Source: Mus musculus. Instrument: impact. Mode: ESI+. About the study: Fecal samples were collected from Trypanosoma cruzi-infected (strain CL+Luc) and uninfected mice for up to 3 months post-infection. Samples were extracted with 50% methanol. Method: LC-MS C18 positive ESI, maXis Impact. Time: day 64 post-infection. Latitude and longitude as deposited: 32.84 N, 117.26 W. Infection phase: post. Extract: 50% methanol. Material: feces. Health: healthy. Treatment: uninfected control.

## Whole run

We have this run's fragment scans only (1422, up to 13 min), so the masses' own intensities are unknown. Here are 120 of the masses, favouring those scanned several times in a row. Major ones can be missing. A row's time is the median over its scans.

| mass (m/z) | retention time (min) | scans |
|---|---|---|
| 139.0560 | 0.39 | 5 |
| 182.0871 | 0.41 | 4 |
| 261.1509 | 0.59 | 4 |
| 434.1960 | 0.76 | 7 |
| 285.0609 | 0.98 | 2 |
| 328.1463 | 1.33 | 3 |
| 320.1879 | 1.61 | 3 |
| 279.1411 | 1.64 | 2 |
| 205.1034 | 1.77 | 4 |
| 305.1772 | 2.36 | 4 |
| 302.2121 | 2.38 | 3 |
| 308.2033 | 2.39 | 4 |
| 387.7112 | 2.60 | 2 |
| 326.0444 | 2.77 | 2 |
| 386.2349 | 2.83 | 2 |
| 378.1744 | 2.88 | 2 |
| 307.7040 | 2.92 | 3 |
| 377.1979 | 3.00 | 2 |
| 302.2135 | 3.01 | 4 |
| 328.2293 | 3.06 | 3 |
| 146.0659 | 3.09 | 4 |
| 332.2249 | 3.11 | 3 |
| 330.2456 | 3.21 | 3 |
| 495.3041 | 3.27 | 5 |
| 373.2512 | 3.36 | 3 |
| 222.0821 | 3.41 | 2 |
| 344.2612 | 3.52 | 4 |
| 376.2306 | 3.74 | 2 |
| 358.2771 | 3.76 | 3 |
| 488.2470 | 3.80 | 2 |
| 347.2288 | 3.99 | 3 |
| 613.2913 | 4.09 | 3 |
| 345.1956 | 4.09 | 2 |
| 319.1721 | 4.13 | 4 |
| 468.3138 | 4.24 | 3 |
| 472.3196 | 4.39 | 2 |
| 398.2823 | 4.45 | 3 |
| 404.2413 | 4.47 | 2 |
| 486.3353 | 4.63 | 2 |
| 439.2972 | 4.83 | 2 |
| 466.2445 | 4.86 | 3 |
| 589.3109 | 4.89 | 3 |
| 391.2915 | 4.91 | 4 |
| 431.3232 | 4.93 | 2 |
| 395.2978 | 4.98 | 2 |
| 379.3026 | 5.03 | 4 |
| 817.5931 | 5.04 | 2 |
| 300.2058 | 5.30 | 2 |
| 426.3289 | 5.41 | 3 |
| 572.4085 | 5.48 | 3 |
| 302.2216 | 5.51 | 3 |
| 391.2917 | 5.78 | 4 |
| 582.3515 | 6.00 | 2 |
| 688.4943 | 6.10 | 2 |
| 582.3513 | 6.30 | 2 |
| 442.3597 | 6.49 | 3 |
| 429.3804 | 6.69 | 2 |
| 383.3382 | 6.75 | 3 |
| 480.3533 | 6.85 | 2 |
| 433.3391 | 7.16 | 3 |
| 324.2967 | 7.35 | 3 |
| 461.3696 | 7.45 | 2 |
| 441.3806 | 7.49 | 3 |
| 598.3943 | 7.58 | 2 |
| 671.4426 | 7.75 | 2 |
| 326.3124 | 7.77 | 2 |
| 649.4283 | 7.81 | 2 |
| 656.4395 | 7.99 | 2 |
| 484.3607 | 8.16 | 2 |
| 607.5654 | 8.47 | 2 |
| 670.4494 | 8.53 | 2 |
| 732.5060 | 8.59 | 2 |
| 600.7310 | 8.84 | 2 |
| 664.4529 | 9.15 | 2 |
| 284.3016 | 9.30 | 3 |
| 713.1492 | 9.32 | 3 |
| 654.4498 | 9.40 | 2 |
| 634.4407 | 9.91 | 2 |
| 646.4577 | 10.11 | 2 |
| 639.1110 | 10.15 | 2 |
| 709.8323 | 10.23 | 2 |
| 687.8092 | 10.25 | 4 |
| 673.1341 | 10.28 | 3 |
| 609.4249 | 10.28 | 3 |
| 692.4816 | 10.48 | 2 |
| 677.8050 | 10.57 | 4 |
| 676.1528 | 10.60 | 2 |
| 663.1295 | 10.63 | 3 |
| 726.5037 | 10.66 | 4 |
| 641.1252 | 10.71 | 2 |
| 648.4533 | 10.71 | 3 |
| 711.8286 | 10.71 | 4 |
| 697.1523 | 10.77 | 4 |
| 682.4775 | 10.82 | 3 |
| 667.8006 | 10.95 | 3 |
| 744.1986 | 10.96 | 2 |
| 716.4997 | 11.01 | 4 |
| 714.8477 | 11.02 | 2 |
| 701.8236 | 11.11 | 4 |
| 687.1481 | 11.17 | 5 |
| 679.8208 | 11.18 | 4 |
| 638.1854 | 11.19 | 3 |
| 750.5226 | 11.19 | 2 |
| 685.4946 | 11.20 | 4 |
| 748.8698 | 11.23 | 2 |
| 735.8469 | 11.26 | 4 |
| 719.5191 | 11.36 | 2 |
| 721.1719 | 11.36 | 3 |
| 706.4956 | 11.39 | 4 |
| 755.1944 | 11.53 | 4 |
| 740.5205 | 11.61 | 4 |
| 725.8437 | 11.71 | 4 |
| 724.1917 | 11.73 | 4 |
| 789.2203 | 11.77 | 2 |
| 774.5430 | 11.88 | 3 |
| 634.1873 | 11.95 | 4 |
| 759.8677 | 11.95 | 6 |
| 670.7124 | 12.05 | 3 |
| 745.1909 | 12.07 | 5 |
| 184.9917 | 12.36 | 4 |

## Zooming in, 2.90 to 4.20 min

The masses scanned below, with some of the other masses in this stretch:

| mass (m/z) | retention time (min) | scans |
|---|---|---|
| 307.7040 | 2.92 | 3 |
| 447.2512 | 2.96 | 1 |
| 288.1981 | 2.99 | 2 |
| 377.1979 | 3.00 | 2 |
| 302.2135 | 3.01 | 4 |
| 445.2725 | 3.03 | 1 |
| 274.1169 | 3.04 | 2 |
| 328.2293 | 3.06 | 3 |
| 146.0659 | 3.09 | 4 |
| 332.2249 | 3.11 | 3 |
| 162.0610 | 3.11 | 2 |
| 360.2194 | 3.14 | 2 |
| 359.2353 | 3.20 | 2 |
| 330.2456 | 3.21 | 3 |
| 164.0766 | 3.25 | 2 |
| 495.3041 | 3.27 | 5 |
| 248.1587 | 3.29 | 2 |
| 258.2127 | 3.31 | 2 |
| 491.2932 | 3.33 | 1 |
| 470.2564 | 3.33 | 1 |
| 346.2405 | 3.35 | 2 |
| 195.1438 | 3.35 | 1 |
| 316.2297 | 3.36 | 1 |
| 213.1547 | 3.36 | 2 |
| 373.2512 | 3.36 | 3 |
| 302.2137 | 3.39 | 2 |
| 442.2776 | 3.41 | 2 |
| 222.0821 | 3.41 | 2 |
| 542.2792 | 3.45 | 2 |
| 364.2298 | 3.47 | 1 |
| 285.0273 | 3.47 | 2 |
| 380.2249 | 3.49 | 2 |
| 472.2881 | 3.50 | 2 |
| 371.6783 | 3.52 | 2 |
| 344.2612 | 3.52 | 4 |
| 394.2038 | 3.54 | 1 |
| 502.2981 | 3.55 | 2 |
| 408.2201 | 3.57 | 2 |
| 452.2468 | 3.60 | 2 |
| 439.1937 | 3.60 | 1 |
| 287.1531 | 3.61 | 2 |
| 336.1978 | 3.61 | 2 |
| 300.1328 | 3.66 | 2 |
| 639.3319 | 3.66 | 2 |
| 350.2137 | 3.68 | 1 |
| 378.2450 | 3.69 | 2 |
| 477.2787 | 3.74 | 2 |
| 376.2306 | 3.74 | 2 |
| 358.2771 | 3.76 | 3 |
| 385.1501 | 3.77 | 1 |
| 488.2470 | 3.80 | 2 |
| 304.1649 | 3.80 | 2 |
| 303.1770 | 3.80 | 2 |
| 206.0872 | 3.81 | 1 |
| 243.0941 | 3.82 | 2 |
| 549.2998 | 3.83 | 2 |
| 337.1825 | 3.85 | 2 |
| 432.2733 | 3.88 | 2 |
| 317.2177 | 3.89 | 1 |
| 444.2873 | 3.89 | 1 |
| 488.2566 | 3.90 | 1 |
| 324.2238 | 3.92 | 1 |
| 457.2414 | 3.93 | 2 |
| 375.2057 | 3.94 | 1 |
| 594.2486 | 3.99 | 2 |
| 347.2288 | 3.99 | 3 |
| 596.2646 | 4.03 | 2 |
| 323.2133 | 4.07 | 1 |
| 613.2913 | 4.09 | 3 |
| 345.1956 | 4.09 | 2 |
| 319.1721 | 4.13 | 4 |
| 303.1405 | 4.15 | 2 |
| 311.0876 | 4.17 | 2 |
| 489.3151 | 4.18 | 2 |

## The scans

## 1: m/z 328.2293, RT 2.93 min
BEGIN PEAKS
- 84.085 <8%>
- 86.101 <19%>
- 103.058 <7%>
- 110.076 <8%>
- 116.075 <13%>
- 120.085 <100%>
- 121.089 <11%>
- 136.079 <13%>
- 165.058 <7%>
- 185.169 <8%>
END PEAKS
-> Tentative composition C21H30NO2+. The call may need more than this one scan. Some main peaks are unassigned, so the spectrum may be mixed.

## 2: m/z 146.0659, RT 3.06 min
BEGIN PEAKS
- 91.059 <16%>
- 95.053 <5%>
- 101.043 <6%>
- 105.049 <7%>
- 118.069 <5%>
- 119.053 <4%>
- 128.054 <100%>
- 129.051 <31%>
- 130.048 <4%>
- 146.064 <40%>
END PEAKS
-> Fragment formulas: 128.054 C6H10NS+, 91.059 C4H11S+. Ion C6H12NOS+, likely [M+H]+ of C6H11NOS; structure open. Confidence 0.88.

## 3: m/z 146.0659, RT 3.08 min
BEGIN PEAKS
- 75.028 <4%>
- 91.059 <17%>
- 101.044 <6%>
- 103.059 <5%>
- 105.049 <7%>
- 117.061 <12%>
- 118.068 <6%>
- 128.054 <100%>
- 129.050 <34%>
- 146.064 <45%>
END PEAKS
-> Assigned ions: 128.054 C6H10NS+, 118.068 C5H12NS+, 103.059 C5H11S+, 91.059 C4H11S+. Ion C6H12NOS+, likely [M+H]+ of C6H11NOS; structure open. Confidence 0.88.

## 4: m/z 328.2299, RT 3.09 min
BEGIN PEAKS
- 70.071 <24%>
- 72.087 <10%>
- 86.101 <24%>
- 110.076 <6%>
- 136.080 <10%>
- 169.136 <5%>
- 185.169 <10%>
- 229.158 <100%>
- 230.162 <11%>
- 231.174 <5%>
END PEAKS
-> Tentative composition C21H30NO2+. The call may need more than this one scan. Confidence 0.57.

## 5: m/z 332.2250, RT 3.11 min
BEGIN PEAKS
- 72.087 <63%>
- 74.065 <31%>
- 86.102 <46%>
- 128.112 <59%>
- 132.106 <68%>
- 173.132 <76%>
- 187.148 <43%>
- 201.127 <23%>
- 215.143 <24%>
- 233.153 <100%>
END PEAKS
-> Tentative composition C20H30NO3+. The call may need more than this one scan. Some main peaks are unassigned, so the spectrum may be mixed.

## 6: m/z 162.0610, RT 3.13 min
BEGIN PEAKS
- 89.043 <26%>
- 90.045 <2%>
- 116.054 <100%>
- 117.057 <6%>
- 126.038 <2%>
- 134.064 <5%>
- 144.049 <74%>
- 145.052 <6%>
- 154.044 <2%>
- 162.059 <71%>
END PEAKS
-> Peaks explained: 144.049 C6H10NOS+, 116.054 C5H10NS+, 89.043 C4H9S+. Ion C6H12NO2S+, likely [M+H]+ of C6H11NO2S; structure open. Confidence 0.85.

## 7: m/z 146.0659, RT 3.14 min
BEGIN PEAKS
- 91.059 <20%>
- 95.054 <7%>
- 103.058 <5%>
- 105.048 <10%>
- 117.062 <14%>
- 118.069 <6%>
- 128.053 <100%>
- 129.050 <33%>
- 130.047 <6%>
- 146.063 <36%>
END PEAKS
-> Fragment formulas: 128.053 C6H10NS+, 118.069 C5H12NS+, 103.058 C5H11S+, 91.059 C4H11S+. Ion C6H12NOS+, likely [M+H]+ of C6H11NOS; structure open. Confidence 0.88.

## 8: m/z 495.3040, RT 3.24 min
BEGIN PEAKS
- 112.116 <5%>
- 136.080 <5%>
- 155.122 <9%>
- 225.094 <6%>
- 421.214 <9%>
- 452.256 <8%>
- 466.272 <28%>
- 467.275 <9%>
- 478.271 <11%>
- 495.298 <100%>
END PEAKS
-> Ion C28H39N4O4+, likely [M+H]+ of C28H38N4O4; structure open. This scan alone may not settle the call. Confidence 0.85.
Ranked candidates for C28H38N4O4 [M+H]+:
- O=C1CC2NCCCNCCCCN(CCCN1)C(=O)CCc1ccc(O)c(c1)Oc1ccc2cc1 (in silico), p=0.11
- O=C1CC2NCCCNCCCCN(CCCN1)C(=O)C(Cc1ccc(O)cc1)c1cc2ccc1O (in silico), p=0.03
- other, p=0.86

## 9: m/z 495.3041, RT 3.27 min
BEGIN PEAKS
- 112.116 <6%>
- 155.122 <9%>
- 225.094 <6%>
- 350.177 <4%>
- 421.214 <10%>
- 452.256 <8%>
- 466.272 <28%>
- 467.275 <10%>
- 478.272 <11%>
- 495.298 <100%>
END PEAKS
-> Ion C28H39N4O4+, likely [M+H]+ of C28H38N4O4; structure open. This scan alone may not settle the call. Confidence 0.79.
Ranked candidates for C28H38N4O4 [M+H]+:
- O=C1CC2NCCCNCCCCN(CCCN1)C(=O)CCc1ccc(O)c(c1)Oc1ccc2cc1 (in silico), p=0.10
- other, p=0.90

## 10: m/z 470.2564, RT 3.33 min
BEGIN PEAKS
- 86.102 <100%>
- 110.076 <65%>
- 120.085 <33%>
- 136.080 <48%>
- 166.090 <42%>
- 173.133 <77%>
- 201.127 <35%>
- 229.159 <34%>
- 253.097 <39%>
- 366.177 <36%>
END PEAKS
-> No confident match or formula.

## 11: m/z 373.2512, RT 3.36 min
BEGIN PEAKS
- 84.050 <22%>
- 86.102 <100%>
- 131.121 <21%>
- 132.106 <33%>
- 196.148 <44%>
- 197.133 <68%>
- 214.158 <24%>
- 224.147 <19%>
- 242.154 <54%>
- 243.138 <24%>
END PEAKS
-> Unassigned.

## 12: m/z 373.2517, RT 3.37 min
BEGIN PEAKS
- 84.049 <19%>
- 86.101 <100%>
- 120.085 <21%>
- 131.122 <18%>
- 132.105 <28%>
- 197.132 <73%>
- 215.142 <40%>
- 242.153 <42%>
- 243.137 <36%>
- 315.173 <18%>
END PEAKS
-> Not annotated.

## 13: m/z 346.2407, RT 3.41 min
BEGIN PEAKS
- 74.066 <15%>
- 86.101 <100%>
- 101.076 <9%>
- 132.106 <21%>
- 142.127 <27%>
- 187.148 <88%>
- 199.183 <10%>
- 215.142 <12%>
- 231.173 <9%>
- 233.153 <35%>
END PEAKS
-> Tentative composition C21H32NO3+. This scan alone may not settle the call. Some main peaks are unassigned, so the spectrum may be mixed.

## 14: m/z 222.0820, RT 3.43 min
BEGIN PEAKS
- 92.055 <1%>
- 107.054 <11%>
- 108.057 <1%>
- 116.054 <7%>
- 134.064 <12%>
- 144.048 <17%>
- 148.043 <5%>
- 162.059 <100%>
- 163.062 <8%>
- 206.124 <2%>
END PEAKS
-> Tentative composition C8H16NO4S+. This scan alone may not settle the call. Confidence 0.58.

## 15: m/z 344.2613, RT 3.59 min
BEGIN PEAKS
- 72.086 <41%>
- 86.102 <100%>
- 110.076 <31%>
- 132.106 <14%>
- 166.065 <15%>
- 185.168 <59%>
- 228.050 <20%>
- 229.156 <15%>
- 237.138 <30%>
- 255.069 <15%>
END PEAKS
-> Unassigned.

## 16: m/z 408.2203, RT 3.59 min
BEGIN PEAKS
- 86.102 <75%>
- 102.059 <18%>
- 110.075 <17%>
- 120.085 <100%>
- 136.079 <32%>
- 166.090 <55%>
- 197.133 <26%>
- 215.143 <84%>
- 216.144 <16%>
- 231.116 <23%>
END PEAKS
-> Not annotated.

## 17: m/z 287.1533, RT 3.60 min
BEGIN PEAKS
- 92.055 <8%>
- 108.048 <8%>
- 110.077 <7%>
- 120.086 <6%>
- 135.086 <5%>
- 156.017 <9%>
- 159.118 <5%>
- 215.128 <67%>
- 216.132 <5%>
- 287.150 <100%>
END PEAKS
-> Not annotated.

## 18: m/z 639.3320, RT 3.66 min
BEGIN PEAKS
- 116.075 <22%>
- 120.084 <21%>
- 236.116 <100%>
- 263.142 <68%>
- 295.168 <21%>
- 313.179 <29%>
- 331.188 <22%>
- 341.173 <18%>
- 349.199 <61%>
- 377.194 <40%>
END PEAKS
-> Tentative composition C30H47N4O11+. This scan alone may not settle the call. Confidence 0.67.
Ranked candidates for C30H46N4O11 [M+H]+:
- CC(C)CC(NC(=O)C(NCC(=O)C(O)C(O)C(O)CO)C(C)O)C(=O)NC(Cc1ccccc1)C(=O)N1CCCC1C(=O)O (in silico), p=0.11
- other, p=0.89

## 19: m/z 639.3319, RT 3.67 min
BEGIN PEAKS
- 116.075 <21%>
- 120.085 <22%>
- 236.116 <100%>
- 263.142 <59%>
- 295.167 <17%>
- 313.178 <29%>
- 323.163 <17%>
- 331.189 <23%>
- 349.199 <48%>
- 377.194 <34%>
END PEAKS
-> Tentative composition C30H47N4O11+. This scan alone may not settle the call. Confidence 0.56.
Ranked candidates for C30H46N4O11 [M+H]+:
- CC(C)CC(NC(=O)C(NCC(=O)C(O)C(O)C(O)CO)C(C)O)C(=O)NC(Cc1ccccc1)C(=O)N1CCCC1C(=O)O (in silico), p=0.10
- other, p=0.90

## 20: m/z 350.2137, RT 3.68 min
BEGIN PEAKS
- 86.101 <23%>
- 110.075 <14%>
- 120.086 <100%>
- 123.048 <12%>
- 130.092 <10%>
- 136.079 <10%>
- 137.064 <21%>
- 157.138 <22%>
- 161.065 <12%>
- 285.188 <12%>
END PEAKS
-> Tentative composition C20H32NO2S+. This scan alone may not settle the call. Confidence 0.75.

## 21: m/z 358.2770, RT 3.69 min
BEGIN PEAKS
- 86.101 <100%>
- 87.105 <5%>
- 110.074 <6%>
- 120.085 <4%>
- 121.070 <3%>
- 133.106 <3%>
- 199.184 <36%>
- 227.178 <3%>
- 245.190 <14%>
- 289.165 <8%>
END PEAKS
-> Tentative composition C20H40NO2S+. The call may need more than this one scan. Some main peaks are unassigned, so the spectrum may be mixed.

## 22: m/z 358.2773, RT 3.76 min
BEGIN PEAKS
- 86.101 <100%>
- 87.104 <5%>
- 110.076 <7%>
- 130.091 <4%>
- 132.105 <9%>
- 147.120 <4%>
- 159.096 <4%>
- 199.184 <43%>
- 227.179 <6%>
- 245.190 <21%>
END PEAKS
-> Tentative composition C20H40NO2S+. The call may need more than this one scan. Some main peaks are unassigned, so the spectrum may be mixed.

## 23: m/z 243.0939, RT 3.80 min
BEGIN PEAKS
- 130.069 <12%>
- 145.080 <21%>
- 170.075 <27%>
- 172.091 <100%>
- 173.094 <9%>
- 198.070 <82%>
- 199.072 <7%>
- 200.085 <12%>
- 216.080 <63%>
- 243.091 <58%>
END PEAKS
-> Candidate ion formulas, none certain: C9H15N4O2S+, score 0.25.

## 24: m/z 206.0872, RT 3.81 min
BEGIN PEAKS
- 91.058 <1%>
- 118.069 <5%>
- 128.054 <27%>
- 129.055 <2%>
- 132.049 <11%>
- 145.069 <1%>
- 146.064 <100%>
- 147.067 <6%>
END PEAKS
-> Candidate ion formulas, none certain: C8H16NO3S+, score 0.61. If right, neutral C8H15NO3S, [M+H]+. Assuming C8H16NO3S+: assigned ions: 146.064 C6H12NOS+, 132.049 C5H10NOS+, 128.054 C6H10NS+, 118.069 C5H12NS+.

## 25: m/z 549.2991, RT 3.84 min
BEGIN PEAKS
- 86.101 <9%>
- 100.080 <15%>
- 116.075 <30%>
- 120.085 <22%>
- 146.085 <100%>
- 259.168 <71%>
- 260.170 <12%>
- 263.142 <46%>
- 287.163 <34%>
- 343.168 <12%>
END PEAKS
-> Assigned product ions: 343.168 C19H23N2O4+, 263.142 C14H19N2O3+. Tentative composition C27H41N4O8+. Confidence 0.63.

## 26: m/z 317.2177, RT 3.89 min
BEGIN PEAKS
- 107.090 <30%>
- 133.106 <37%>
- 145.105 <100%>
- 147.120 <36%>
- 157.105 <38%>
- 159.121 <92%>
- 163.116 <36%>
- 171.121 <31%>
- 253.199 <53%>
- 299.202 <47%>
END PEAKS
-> Candidate ion formulas, none certain: C17H33O3S+, score 0.33.

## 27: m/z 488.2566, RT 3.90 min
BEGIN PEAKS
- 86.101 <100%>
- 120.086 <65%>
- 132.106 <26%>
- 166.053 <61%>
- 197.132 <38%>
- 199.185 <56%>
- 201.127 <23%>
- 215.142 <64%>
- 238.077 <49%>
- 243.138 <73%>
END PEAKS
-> Not annotated.

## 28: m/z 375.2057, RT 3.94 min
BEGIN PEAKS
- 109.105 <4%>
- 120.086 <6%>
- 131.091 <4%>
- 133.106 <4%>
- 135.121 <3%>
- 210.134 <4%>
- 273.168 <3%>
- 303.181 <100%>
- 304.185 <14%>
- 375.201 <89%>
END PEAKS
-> Ion C19H27N4O4+, likely [M+H]+ of C19H26N4O4; structure open. This scan alone may not settle the call. Confidence 0.72.
Ranked candidates for C19H26N4O4 [M+H]+:
- CCC(C)C(NC(=O)C(Cc1c[nH]c2ccccc12)NC(=O)CN)C(=O)O, p=0.11
- CC(C)CC(NC(=O)C(Cc1c[nH]c2ccccc12)NC(=O)CN)C(=O)O, p=0.10
- other, p=0.79

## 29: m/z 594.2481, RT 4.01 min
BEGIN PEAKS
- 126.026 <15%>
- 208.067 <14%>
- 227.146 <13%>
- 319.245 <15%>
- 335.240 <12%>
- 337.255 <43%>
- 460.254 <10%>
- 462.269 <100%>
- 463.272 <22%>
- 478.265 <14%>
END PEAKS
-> Ion C26H44NO10S2+, likely [M+H]+ of C26H43NO10S2; structure open. This scan alone may not settle the call. Confidence 0.74.

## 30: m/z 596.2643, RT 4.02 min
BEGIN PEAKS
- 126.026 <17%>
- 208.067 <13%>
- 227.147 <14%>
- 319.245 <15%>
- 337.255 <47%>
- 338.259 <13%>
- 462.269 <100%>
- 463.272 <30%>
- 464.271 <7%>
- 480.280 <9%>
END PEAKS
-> Tentatively 3-Sulfocholyltaurine, CC(CCC(=O)NCCS(=O)(=O)O)C1CCC2C3C(O)CC4CC(OS(=O)(=O)O)CCC4(C)C3CC(O)C12C or a related isomer (C26H45NO10S2, [M+H]+). Confidence 0.53.
Ranked candidates for C26H45NO10S2 [M+H]+:
- 3-Sulfocholyltaurine, CC(CCC(=O)NCCS(=O)(=O)O)C1CCC2C3C(O)CC4CC(OS(=O)(=O)O)CCC4(C)C3CC(O)C12C, p=0.40
- CC(CCC(=O)NCCS(=O)(=O)O)C1CCC2C3C(OS(=O)(=O)O)CC4CC(O)CCC4(C)C3CC(O)C12C, p=0.13
- CC(CCC(=O)NCCS(=O)(=O)O)C1CCC2C3C(OS(=O)(=O)O)C(O)C4CC(O)CCC4(C)C3CCC12C, p=0.06
- other, p=0.41

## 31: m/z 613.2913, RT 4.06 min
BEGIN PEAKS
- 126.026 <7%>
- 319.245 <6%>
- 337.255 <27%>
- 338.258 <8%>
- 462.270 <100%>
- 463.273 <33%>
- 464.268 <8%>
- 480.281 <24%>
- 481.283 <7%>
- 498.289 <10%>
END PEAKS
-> Comes out with scan 30, and the two masses fit one molecule, C26H45NO10S2, as [M+H]+ there and [M+NH4]+ here. Tentatively 3-Sulfocholyltaurine, CC(CCC(=O)NCCS(=O)(=O)O)C1CCC2C3C(O)CC4CC(OS(=O)(=O)O)CCC4(C)C3CC(O)C12C or a related isomer (C26H45NO10S2, [M+NH4]+). Confidence 0.52. Class: Steroids and steroid derivatives. This scan alone may not settle the call.
Ranked candidates for C26H45NO10S2 [M+NH4]+:
- 3-Sulfocholyltaurine, CC(CCC(=O)NCCS(=O)(=O)O)C1CCC2C3C(O)CC4CC(OS(=O)(=O)O)CCC4(C)C3CC(O)C12C, p=0.25
- CC(CCC(=O)NCCS(=O)(=O)O)C1CCC2C3C(OS(=O)(=O)O)CC4CC(O)CCC4(C)C3CC(O)C12C, p=0.12
- CC(CCC(=O)NCCS(=O)(=O)O)C1CCC2C3C(O)CC4CC(O)CCC4(C)C3CC(OS(=O)(=O)O)C12C (in silico), p=0.03
- other, p=0.60

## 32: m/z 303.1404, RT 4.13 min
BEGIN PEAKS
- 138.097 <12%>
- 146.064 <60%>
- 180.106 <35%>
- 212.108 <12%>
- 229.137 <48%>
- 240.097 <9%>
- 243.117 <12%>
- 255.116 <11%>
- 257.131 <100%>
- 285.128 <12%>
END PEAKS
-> Precursor loses H2O to 285.128. Tentative composition C13H23N2O4S+. This scan alone may not settle the call. Confidence 0.62.

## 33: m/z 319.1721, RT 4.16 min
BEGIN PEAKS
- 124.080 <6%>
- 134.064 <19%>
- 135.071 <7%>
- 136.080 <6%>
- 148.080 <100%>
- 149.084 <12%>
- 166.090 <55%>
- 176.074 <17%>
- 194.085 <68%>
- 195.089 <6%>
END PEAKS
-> Candidate ion formulas, none certain: C14H27N2O4S+, score 0.25.

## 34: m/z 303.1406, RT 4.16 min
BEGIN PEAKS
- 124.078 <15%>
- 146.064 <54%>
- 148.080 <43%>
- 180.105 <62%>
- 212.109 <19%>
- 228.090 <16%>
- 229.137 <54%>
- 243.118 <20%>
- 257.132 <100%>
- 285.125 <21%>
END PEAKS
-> Precursor loses C2H4O2 to 243.118. Tentative composition C13H23N2O4S+. This scan alone may not settle the call. Confidence 0.70.

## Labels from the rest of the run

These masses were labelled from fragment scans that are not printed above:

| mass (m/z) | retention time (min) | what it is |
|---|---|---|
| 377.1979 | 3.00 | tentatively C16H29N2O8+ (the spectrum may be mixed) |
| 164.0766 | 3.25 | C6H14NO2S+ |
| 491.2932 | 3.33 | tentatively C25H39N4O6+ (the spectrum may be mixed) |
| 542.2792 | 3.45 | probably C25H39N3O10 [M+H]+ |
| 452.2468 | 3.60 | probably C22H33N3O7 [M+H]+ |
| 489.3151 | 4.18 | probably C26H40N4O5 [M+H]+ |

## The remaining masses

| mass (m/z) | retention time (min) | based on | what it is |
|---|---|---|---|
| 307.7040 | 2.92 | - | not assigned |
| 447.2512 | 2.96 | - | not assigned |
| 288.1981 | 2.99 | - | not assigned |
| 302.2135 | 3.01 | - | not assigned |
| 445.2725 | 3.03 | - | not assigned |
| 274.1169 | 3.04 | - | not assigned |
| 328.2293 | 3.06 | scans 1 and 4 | tentatively C21H30NO2+ (the spectrum may be mixed) |
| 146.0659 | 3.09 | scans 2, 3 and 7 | probably C6H11NOS [M+H]+ |
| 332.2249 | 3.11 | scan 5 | tentatively C20H30NO3+ (the spectrum may be mixed) |
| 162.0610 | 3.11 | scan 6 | probably C6H11NO2S [M+H]+ |
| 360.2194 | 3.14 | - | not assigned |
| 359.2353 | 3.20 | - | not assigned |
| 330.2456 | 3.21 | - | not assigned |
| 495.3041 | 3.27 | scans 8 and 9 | probably C28H38N4O4 [M+H]+ |
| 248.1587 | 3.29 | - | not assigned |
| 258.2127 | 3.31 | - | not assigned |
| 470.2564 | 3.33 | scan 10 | not assigned |
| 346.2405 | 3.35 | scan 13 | tentatively C21H32NO3+ (the spectrum may be mixed) |
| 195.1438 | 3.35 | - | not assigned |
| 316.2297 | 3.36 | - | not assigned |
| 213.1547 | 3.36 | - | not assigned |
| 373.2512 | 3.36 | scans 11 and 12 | not assigned |
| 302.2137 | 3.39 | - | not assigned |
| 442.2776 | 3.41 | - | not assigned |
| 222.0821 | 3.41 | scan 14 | tentatively C8H16NO4S+ |
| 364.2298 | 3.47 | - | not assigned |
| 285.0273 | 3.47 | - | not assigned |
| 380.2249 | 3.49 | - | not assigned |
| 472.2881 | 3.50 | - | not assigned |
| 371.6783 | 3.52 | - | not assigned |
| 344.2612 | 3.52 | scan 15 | not assigned |
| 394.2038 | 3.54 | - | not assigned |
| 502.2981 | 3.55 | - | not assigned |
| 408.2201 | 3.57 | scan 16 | not assigned |
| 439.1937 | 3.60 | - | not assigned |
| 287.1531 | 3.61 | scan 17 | not assigned |
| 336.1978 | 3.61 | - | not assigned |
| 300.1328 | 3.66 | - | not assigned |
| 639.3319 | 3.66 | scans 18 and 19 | tentatively C30H47N4O11+ |
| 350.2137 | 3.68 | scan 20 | tentatively C20H32NO2S+ |
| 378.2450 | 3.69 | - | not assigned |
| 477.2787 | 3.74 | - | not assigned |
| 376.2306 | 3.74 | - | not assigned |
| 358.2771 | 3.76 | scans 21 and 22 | tentatively C20H40NO2S+ (the spectrum may be mixed) |
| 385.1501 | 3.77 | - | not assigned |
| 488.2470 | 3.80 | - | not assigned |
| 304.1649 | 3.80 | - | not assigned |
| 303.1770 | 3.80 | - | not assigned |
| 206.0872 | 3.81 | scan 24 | not assigned |
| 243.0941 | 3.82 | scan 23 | not assigned |
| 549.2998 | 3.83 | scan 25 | tentatively C27H41N4O8+ |
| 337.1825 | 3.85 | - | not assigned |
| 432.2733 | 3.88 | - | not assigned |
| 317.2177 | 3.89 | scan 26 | not assigned |
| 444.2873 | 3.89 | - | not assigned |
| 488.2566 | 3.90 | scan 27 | not assigned |
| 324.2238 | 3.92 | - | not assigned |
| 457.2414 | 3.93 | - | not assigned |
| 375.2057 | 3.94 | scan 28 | probably C19H26N4O4 [M+H]+ |
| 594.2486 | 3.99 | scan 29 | probably C26H43NO10S2 [M+H]+ |
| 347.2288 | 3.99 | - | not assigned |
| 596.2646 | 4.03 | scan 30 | tentatively 3-Sulfocholyltaurine or an isomer, C26H45NO10S2 [M+H]+ |
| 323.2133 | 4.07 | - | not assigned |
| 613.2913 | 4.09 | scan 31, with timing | probably [M+NH4]+ of the molecule that gives 596.2646 (tentatively 3-Sulfocholyltaurine or an isomer) |
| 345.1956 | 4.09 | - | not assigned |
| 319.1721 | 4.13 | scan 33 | not assigned |
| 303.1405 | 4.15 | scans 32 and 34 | tentatively C13H23N2O4S+ |
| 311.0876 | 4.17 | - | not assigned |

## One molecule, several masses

- At 4.03 min, 2 masses probably come from one molecule, tentatively 3-Sulfocholyltaurine or an isomer (C26H45NO10S2): 596.2646 [M+H]+ and 613.2913 [M+NH4]+.